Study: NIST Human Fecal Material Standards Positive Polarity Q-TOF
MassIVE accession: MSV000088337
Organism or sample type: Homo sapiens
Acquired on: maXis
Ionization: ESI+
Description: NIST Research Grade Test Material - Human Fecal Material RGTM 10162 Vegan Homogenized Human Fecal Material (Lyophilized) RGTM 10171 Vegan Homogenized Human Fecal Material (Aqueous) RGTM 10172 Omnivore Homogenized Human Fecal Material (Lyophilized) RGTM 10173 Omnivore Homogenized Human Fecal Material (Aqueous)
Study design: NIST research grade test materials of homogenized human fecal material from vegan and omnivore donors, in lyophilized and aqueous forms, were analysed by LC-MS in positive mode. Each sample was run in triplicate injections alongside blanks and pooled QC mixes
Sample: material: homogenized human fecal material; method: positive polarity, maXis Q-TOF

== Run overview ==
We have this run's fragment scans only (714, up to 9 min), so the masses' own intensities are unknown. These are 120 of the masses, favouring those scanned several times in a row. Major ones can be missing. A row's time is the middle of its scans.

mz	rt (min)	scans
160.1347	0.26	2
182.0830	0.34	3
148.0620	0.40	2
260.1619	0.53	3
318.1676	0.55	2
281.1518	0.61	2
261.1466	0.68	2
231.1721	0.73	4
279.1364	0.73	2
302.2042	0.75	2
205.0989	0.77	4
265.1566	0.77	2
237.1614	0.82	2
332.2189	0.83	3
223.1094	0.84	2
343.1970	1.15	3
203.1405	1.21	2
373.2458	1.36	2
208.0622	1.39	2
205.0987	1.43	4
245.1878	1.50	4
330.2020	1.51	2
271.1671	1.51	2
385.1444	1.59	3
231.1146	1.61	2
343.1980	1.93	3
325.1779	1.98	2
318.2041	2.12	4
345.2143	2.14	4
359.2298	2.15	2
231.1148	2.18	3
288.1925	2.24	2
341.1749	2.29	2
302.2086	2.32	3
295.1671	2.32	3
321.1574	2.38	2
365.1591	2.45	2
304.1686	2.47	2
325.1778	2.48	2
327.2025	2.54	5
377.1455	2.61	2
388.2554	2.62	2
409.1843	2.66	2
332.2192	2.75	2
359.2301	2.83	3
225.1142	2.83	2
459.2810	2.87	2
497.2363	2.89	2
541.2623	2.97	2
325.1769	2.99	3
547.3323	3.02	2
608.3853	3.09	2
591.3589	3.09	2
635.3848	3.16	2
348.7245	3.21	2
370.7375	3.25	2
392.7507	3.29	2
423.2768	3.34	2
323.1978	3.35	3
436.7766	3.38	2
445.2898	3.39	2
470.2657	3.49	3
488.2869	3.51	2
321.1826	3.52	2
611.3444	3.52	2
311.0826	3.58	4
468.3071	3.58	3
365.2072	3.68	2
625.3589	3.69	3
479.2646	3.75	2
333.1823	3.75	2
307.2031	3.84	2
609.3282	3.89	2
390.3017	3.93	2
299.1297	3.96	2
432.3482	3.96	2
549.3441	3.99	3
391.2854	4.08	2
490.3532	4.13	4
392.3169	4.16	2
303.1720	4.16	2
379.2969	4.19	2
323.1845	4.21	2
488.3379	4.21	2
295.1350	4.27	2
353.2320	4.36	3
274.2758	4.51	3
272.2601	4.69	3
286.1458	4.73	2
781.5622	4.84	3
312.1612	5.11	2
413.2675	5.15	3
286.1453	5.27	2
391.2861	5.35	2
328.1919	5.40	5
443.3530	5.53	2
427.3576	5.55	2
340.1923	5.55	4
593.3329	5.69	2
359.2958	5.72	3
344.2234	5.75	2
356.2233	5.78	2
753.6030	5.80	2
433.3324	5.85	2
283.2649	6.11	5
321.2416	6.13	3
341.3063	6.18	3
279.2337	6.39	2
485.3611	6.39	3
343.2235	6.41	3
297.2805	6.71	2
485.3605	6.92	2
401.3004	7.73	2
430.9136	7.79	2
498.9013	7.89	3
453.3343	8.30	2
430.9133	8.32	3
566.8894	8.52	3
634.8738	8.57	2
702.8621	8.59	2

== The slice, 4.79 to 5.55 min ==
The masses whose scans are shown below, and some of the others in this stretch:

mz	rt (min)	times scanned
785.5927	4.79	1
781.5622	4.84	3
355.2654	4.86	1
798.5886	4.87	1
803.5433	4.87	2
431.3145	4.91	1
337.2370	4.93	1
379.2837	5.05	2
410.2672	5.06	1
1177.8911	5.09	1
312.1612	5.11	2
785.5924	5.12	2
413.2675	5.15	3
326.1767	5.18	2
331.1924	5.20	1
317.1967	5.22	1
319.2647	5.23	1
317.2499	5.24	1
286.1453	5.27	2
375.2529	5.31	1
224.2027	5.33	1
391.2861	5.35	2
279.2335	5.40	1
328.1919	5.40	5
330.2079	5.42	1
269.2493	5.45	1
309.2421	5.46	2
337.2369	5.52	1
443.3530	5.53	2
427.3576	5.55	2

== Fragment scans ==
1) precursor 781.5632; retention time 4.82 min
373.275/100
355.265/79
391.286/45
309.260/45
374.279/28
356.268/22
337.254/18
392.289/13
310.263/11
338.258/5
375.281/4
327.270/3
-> The ion is C48H77O8+.
Peak formulas, by exact mass: 309.260 C23H33+; 337.254 C24H33O+; 355.265 C24H35O2+; 373.275 C24H37O3+; 391.286 C24H39O4+

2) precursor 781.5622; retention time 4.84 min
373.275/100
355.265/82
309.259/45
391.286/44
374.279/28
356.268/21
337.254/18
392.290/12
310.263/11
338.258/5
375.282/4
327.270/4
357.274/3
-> The ion is C48H77O8+. Likely class: Steroids and steroid derivatives.
Peak formulas, by exact mass: 309.259 C23H33+; 337.254 C24H33O+; 355.265 C24H35O2+; 373.275 C24H37O3+; 391.286 C24H39O4+

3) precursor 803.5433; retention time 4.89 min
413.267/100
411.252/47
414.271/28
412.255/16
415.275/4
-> The ion is C48H76NaO8+. Likely class: Steroids and steroid derivatives.

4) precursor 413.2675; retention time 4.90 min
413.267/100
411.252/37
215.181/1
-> Ion formula probably C26H37O4+. This scan alone may not settle the call.

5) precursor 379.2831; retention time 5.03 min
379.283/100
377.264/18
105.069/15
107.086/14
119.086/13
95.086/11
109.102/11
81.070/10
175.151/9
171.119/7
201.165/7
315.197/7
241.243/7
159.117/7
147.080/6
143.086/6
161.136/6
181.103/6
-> C23H39O4+; most likely C23H38O4 as [M+H]+. No structure assigned. This scan alone may not settle the call.
Ranked candidates for C23H38O4 [M+H]+: Trimoprostil, CCCCC(C)(C)C(O)C=CC1C(C)CC(=O)C1CC=CCCCC(=O)O, p=0.18; Meteneprost, C=C1CC(O)C(C=CC(O)C(C)(C)CCCC)C1CC=CCCCC(=O)O, p=0.06; CCCOC(=O)C1C(C)=CCC2C1(C)CCC1C(C)(C)C(O)C(O)CC12C, p=0.03; something else, p=0.73
Peak formulas, by exact mass: 81.070 C6H9+; 95.086 C7H11+; 105.069 C8H9+; 107.086 C8H11+; 109.102 C8H13+; 119.086 C9H11+; 143.086 C11H11+; 147.080 C10H11O+; 159.117 C12H15+; 171.119 C13H15+; 175.151 C13H19+; 181.103 C14H13+; 201.165 C15H21+; 379.283 C23H39O4+ precursor

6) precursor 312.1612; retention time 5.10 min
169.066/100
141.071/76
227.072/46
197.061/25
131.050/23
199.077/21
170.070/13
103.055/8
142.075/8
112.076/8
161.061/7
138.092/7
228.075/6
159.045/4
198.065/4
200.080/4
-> The ion is C19H22NO3+. Likely class: Benzodioxoles.
Peak formulas, by exact mass: 103.055 C8H7+; 112.076 C6H10NO+; 131.050 C9H7O+; 138.092 C8H12NO+; 141.071 C11H9+; 159.045 C10H7O2+; 161.061 C10H9O2+; 169.066 C12H9O+; 197.061 C13H9O2+; 199.077 C13H11O2+; 227.072 C14H11O3+ loss of C5H11N

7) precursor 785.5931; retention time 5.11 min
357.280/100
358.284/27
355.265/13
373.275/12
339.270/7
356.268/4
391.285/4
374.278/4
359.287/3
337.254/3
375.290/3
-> The ion is C48H81O8+. Likely class: Steroids and steroid derivatives.
Peak formulas, by exact mass: 339.270 C24H35O+; 355.265 C24H35O2+; 357.280 C24H37O2+; 373.275 C24H37O3+

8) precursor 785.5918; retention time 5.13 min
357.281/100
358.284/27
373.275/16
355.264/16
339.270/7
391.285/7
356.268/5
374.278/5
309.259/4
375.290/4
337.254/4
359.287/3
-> The ion is C48H81O8+.
Peak formulas, by exact mass: 309.259 C23H33+; 339.270 C24H35O+; 355.264 C24H35O2+; 357.281 C24H37O2+; 373.275 C24H37O3+; 391.285 C24H39O4+

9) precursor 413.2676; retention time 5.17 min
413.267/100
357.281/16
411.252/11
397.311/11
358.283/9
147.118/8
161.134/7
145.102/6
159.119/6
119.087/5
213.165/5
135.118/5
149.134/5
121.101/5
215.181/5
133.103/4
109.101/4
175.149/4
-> Ion formula probably C24H38NaO4+. Likely class: Steroids and steroid derivatives.
Ranked candidates for C24H38O4 [M+Na]+: Apocholic acid, CC(CCC(=O)O)C1CCC2=C3CCC4CC(O)CCC4(C)C3CC(O)C21C, p=0.35; something else, p=0.65
Peak formulas, by exact mass: 119.087 C9H11+; 133.103 C10H13+; 135.118 C10H15+; 145.102 C11H13+; 147.118 C11H15+; 149.134 C11H17+; 159.119 C12H15+; 161.134 C12H17+; 175.149 C13H19+; 413.267 C24H38NaO4+ precursor

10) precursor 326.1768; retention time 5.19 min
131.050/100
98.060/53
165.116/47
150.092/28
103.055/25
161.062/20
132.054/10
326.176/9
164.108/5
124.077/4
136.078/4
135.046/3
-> Likely O=C(C=CC=CCCC=Cc1ccc2c(c1)OCO2)N1CCCC1 (C20H23NO3, [M+H]+). Likely class: Benzodioxoles.
Ranked candidates for C20H23NO3 [M+H]+: O=C(C=CC=CCCC=Cc1ccc2c(c1)OCO2)N1CCCC1, p=0.70; something else, p=0.30
Peak formulas, by exact mass: 98.060 C5H8NO+ (*C(=O)N1CCCC1); 103.055 C8H7+; 124.077 C7H10NO+ (*C=CC(=O)N1CCCC1); 131.050 C9H7O+; 150.092 C9H12NO+ (*C=CC=CC(=O)N1CCCC1); 161.062 C10H9O2+ (*CC=Cc1ccc2c(c1)OCO2); 164.108 C10H14NO+ (*CC=CC=CC(=O)N1CCCC1); 326.176 C20H24NO3+ precursor

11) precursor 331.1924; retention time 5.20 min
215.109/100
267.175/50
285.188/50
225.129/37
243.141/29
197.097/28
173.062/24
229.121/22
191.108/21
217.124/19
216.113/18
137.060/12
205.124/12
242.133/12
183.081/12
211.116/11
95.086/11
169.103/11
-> [M+H]+ of C20H26O4. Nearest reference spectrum carnosol, CC(C)c1cc2c(c(O)c1O)C13CCCC(C)(C)C1CC2OC3=O; the fit is partial, so an isomer is as likely. Belongs to Lipids and lipid-like molecules > Prenol lipids.
Peak formulas, by exact mass: 169.103 C13H13+; 173.062 C11H9O2+; 183.081 C13H11O+; 191.108 C12H15O2+; 197.097 C14H13O+; 205.124 C13H17O2+; 215.109 C14H15O2+; 217.124 C14H17O2+; 225.129 C16H17O+; 243.141 C16H19O2+ loss of C4H8O2; 267.175 C19H23O+ loss of CH2O2 + H2O; 285.188 C19H25O2+ loss of CH2O2

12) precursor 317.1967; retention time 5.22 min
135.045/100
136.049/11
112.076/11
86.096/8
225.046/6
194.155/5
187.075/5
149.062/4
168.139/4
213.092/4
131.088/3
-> [M+H]+ of C19H25NO3; best candidate, uncertain: piperettine, O=C(CCCCC=Cc1ccc2c(c1)OCO2)N1CCCCC1. The selected precursor is its M+1 isotope peak.

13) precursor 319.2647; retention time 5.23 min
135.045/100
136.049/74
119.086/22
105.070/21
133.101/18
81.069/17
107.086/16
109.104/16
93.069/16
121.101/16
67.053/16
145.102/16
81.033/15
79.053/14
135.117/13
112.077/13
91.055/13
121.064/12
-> The ion is C21H35O2+.
Ranked candidates for C21H34O2 [M+H]+: 3alpha-hydroxy-5alpha-pregnan-20-one, CC(=O)C1CCC2C3CCC4CC(O)CCC4(C)C3CCC12C, p=0.12; something else, p=0.88
Peak formulas, by exact mass: 67.053 C5H7+; 79.053 C6H7+; 81.033 C5H5O+; 81.069 C6H9+; 91.055 C7H7+; 93.069 C7H9+; 105.070 C8H9+; 107.086 C8H11+; 109.104 C8H13+; 119.086 C9H11+; 121.064 C8H9O+; 121.101 C9H13+; 133.101 C10H13+; 135.045 C8H7O2+; 135.117 C10H15+; 145.102 C11H13+

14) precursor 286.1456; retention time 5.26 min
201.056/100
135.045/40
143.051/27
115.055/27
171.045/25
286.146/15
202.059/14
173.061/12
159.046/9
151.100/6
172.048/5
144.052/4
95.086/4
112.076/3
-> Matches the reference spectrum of Piperine. Formula C17H19NO3, ion [M+H]+, structure C1CCCCN1C(=O)C=CC=Cc1ccc2c(c1)OCO2. Compound class: Alkaloids and derivatives.
Peak formulas, by exact mass: 112.076 C6H10NO+ (*C(=O)N1CCCCC1); 115.055 C9H7+; 135.045 C8H7O2+; 143.051 C10H7O+; 159.046 C10H7O2+; 171.045 C11H7O2+; 173.061 C11H9O2+ (*C=CC=Cc1ccc2c(c1)OCO2); 201.056 C12H9O3+ (*C(=O)C=CC=Cc1ccc2c(c1)OCO2); 286.146 C17H20NO3+ precursor

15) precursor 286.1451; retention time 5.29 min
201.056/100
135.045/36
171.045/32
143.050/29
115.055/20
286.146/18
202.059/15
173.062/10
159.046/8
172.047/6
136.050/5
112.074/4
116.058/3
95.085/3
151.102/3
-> Neutral formula C17H19NO3 ([M+H]+); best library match Piperine, SMILES O=C(C=CC=Cc1ccc2c(c1)OCO2)N1CCCCC1.
Peak formulas, by exact mass: 115.055 C9H7+; 135.045 C8H7O2+; 143.050 C10H7O+; 159.046 C10H7O2+; 171.045 C11H7O2+; 173.062 C11H9O2+ (*C=CC=Cc1ccc2c(c1)OCO2); 201.056 C12H9O3+ (*C(=O)C=CC=Cc1ccc2c(c1)OCO2); 286.146 C17H20NO3+ precursor

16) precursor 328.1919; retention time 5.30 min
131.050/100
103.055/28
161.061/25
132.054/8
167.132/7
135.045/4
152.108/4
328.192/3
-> The ion is C20H26NO3+. Likely class: Benzodioxoles.
Peak formulas, by exact mass: 103.055 C8H7+; 131.050 C9H7O+; 135.045 C8H7O2+; 152.108 C9H14NO+; 161.061 C10H9O2+; 328.192 C20H26NO3+ precursor

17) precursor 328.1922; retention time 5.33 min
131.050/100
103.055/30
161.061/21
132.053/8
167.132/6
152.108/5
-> The ion is C20H26NO3+. Likely class: Benzodioxoles.
Peak formulas, by exact mass: 103.055 C8H7+; 131.050 C9H7O+; 152.108 C9H14NO+; 161.061 C10H9O2+

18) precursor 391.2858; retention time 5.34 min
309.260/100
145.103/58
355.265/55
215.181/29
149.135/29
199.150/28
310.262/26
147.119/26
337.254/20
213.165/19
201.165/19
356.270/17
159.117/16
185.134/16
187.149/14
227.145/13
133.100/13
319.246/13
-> Neutral formula C24H38O4 ([M+H]+); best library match 12-Ketolithocholic acid, SMILES C(C)(CCC(=O)O)C1CCC2C3CCC4CC(O)CCC4(C)C3CC(=O)C12C. (Lipids and lipid-like molecules / Steroids and steroid derivatives).
Peak formulas, by exact mass: 133.100 C10H13+; 145.103 C11H13+; 147.119 C11H15+; 149.135 C11H17+; 159.117 C12H15+; 185.134 C14H17+; 187.149 C14H19+; 199.150 C15H19+; 201.165 C15H21+; 213.165 C16H21+; 215.181 C16H23+; 309.260 C23H33+; 319.246 C24H31+; 337.254 C24H33O+ loss of 3 H2O; 355.265 C24H35O2+ loss of 2 H2O

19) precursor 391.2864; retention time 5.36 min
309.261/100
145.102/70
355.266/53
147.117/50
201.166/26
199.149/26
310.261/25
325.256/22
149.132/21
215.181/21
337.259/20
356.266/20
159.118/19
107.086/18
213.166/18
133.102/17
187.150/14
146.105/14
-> Formula C24H38O4, ion [M+H]+. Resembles 12-Ketolithocholic acid (CC(CCC(=O)O)C1CCC2C3CCC4CC(O)CCC4(C)C3CC(=O)C12C) but not peak for peak; possibly an isomer.
Peak formulas, by exact mass: 107.086 C8H11+; 133.102 C10H13+; 145.102 C11H13+; 147.117 C11H15+; 149.132 C11H17+; 159.118 C12H15+; 187.150 C14H19+; 199.149 C15H19+; 201.166 C15H21+; 213.166 C16H21+; 215.181 C16H23+; 309.261 C23H33+; 355.266 C24H35O2+ loss of 2 H2O

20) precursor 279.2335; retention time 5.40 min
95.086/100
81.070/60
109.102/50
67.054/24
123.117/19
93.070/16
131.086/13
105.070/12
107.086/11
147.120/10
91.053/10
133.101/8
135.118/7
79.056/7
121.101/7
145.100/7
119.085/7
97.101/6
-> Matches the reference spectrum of FA 18:3: C18H30O2, ion [M+H]+. (fatty acid).
Peak formulas, by exact mass: 67.054 C5H7+; 79.056 C6H7+; 81.070 C6H9+; 93.070 C7H9+; 95.086 C7H11+; 97.101 C7H13+; 105.070 C8H9+; 107.086 C8H11+; 109.102 C8H13+; 119.085 C9H11+; 121.101 C9H13+; 123.117 C9H15+; 131.086 C10H11+; 133.101 C10H13+; 135.118 C10H15+

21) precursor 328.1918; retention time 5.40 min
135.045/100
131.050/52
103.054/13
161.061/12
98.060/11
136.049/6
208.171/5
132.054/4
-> The ion is C20H26NO3+. Likely class: Benzodioxoles. This scan alone may not settle the call.
Peak formulas, by exact mass: 98.060 C5H8NO+; 103.054 C8H7+; 131.050 C9H7O+; 135.045 C8H7O2+; 161.061 C10H9O2+; 208.171 C13H22NO+

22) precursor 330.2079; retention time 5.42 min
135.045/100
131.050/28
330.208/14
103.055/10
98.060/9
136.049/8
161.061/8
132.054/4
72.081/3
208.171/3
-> The ion is C20H28NO3+. Likely class: Benzodioxoles.
Peak formulas, by exact mass: 98.060 C5H8NO+; 103.055 C8H7+; 131.050 C9H7O+; 135.045 C8H7O2+; 161.061 C10H9O2+; 330.208 C20H28NO3+ precursor

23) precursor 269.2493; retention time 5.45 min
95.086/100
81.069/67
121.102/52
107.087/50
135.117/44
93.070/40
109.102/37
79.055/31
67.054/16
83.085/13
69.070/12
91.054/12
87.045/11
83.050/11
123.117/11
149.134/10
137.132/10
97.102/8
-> The ion is C17H33O2+.
Peak formulas, by exact mass: 67.054 C5H7+; 69.070 C5H9+; 79.055 C6H7+; 81.069 C6H9+; 83.050 C5H7O+; 83.085 C6H11+; 87.045 C4H7O2+; 91.054 C7H7+; 93.070 C7H9+; 95.086 C7H11+; 97.102 C7H13+; 107.087 C8H11+; 109.102 C8H13+; 121.102 C9H13+; 123.117 C9H15+; 135.117 C10H15+; 137.132 C10H17+

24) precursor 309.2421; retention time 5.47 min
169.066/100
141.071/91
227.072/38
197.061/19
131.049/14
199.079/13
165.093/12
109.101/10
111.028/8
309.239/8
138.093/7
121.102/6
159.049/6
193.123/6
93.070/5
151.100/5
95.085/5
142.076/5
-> Ion formula probably C19H33O3+. This scan alone may not settle the call.

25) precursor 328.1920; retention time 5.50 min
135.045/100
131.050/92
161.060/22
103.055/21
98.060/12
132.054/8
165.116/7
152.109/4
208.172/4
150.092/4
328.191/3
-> The ion is C20H26NO3+. Likely class: Benzodioxoles.
Peak formulas, by exact mass: 98.060 C5H8NO+; 103.055 C8H7+; 131.050 C9H7O+; 135.045 C8H7O2+; 152.109 C9H14NO+; 161.060 C10H9O2+; 328.191 C20H26NO3+ precursor

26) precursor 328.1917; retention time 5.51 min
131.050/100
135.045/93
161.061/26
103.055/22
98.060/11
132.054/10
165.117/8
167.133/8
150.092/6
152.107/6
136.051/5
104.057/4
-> The ion is C20H26NO3+. Likely class: Benzodioxoles.
Peak formulas, by exact mass: 98.060 C5H8NO+; 103.055 C8H7+; 131.050 C9H7O+; 135.045 C8H7O2+; 150.092 C9H12NO+; 152.107 C9H14NO+; 161.061 C10H9O2+

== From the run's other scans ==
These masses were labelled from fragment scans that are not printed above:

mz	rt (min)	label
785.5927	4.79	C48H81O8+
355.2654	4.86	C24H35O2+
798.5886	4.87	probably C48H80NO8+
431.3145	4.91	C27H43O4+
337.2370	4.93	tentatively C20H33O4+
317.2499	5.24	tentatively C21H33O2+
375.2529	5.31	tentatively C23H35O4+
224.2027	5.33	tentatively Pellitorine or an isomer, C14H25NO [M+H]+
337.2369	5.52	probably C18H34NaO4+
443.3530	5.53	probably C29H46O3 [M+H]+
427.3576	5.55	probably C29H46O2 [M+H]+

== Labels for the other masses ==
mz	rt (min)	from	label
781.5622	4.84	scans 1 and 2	C48H77O8+
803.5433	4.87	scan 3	C48H76NaO8+
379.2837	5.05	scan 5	probably C23H38O4 [M+H]+
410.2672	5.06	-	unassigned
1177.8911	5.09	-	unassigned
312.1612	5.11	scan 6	C19H22NO3+
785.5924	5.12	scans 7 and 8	C48H81O8+
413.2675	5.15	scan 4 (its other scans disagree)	tentatively C26H37O4+
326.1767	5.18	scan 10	likely O=C(C=CC=CCCC=Cc1ccc2c(c1)OCO2)N1CCCC1, C20H23NO3 [M+H]+
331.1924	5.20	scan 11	tentatively carnosol or an isomer, C20H26O4 [M+H]+
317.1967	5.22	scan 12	perhaps an isotope peak of C19H26NO3+
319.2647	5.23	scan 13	C21H35O2+
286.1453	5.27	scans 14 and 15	putatively Piperine, C17H19NO3 [M+H]+
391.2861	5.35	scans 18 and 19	putatively 12-Ketolithocholic acid, C24H38O4 [M+H]+
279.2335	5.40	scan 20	putatively FA 18:3, C18H30O2 [M+H]+
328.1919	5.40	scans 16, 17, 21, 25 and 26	C20H26NO3+
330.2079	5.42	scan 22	C20H28NO3+
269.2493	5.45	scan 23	C17H33O2+
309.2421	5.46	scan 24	tentatively C19H33O3+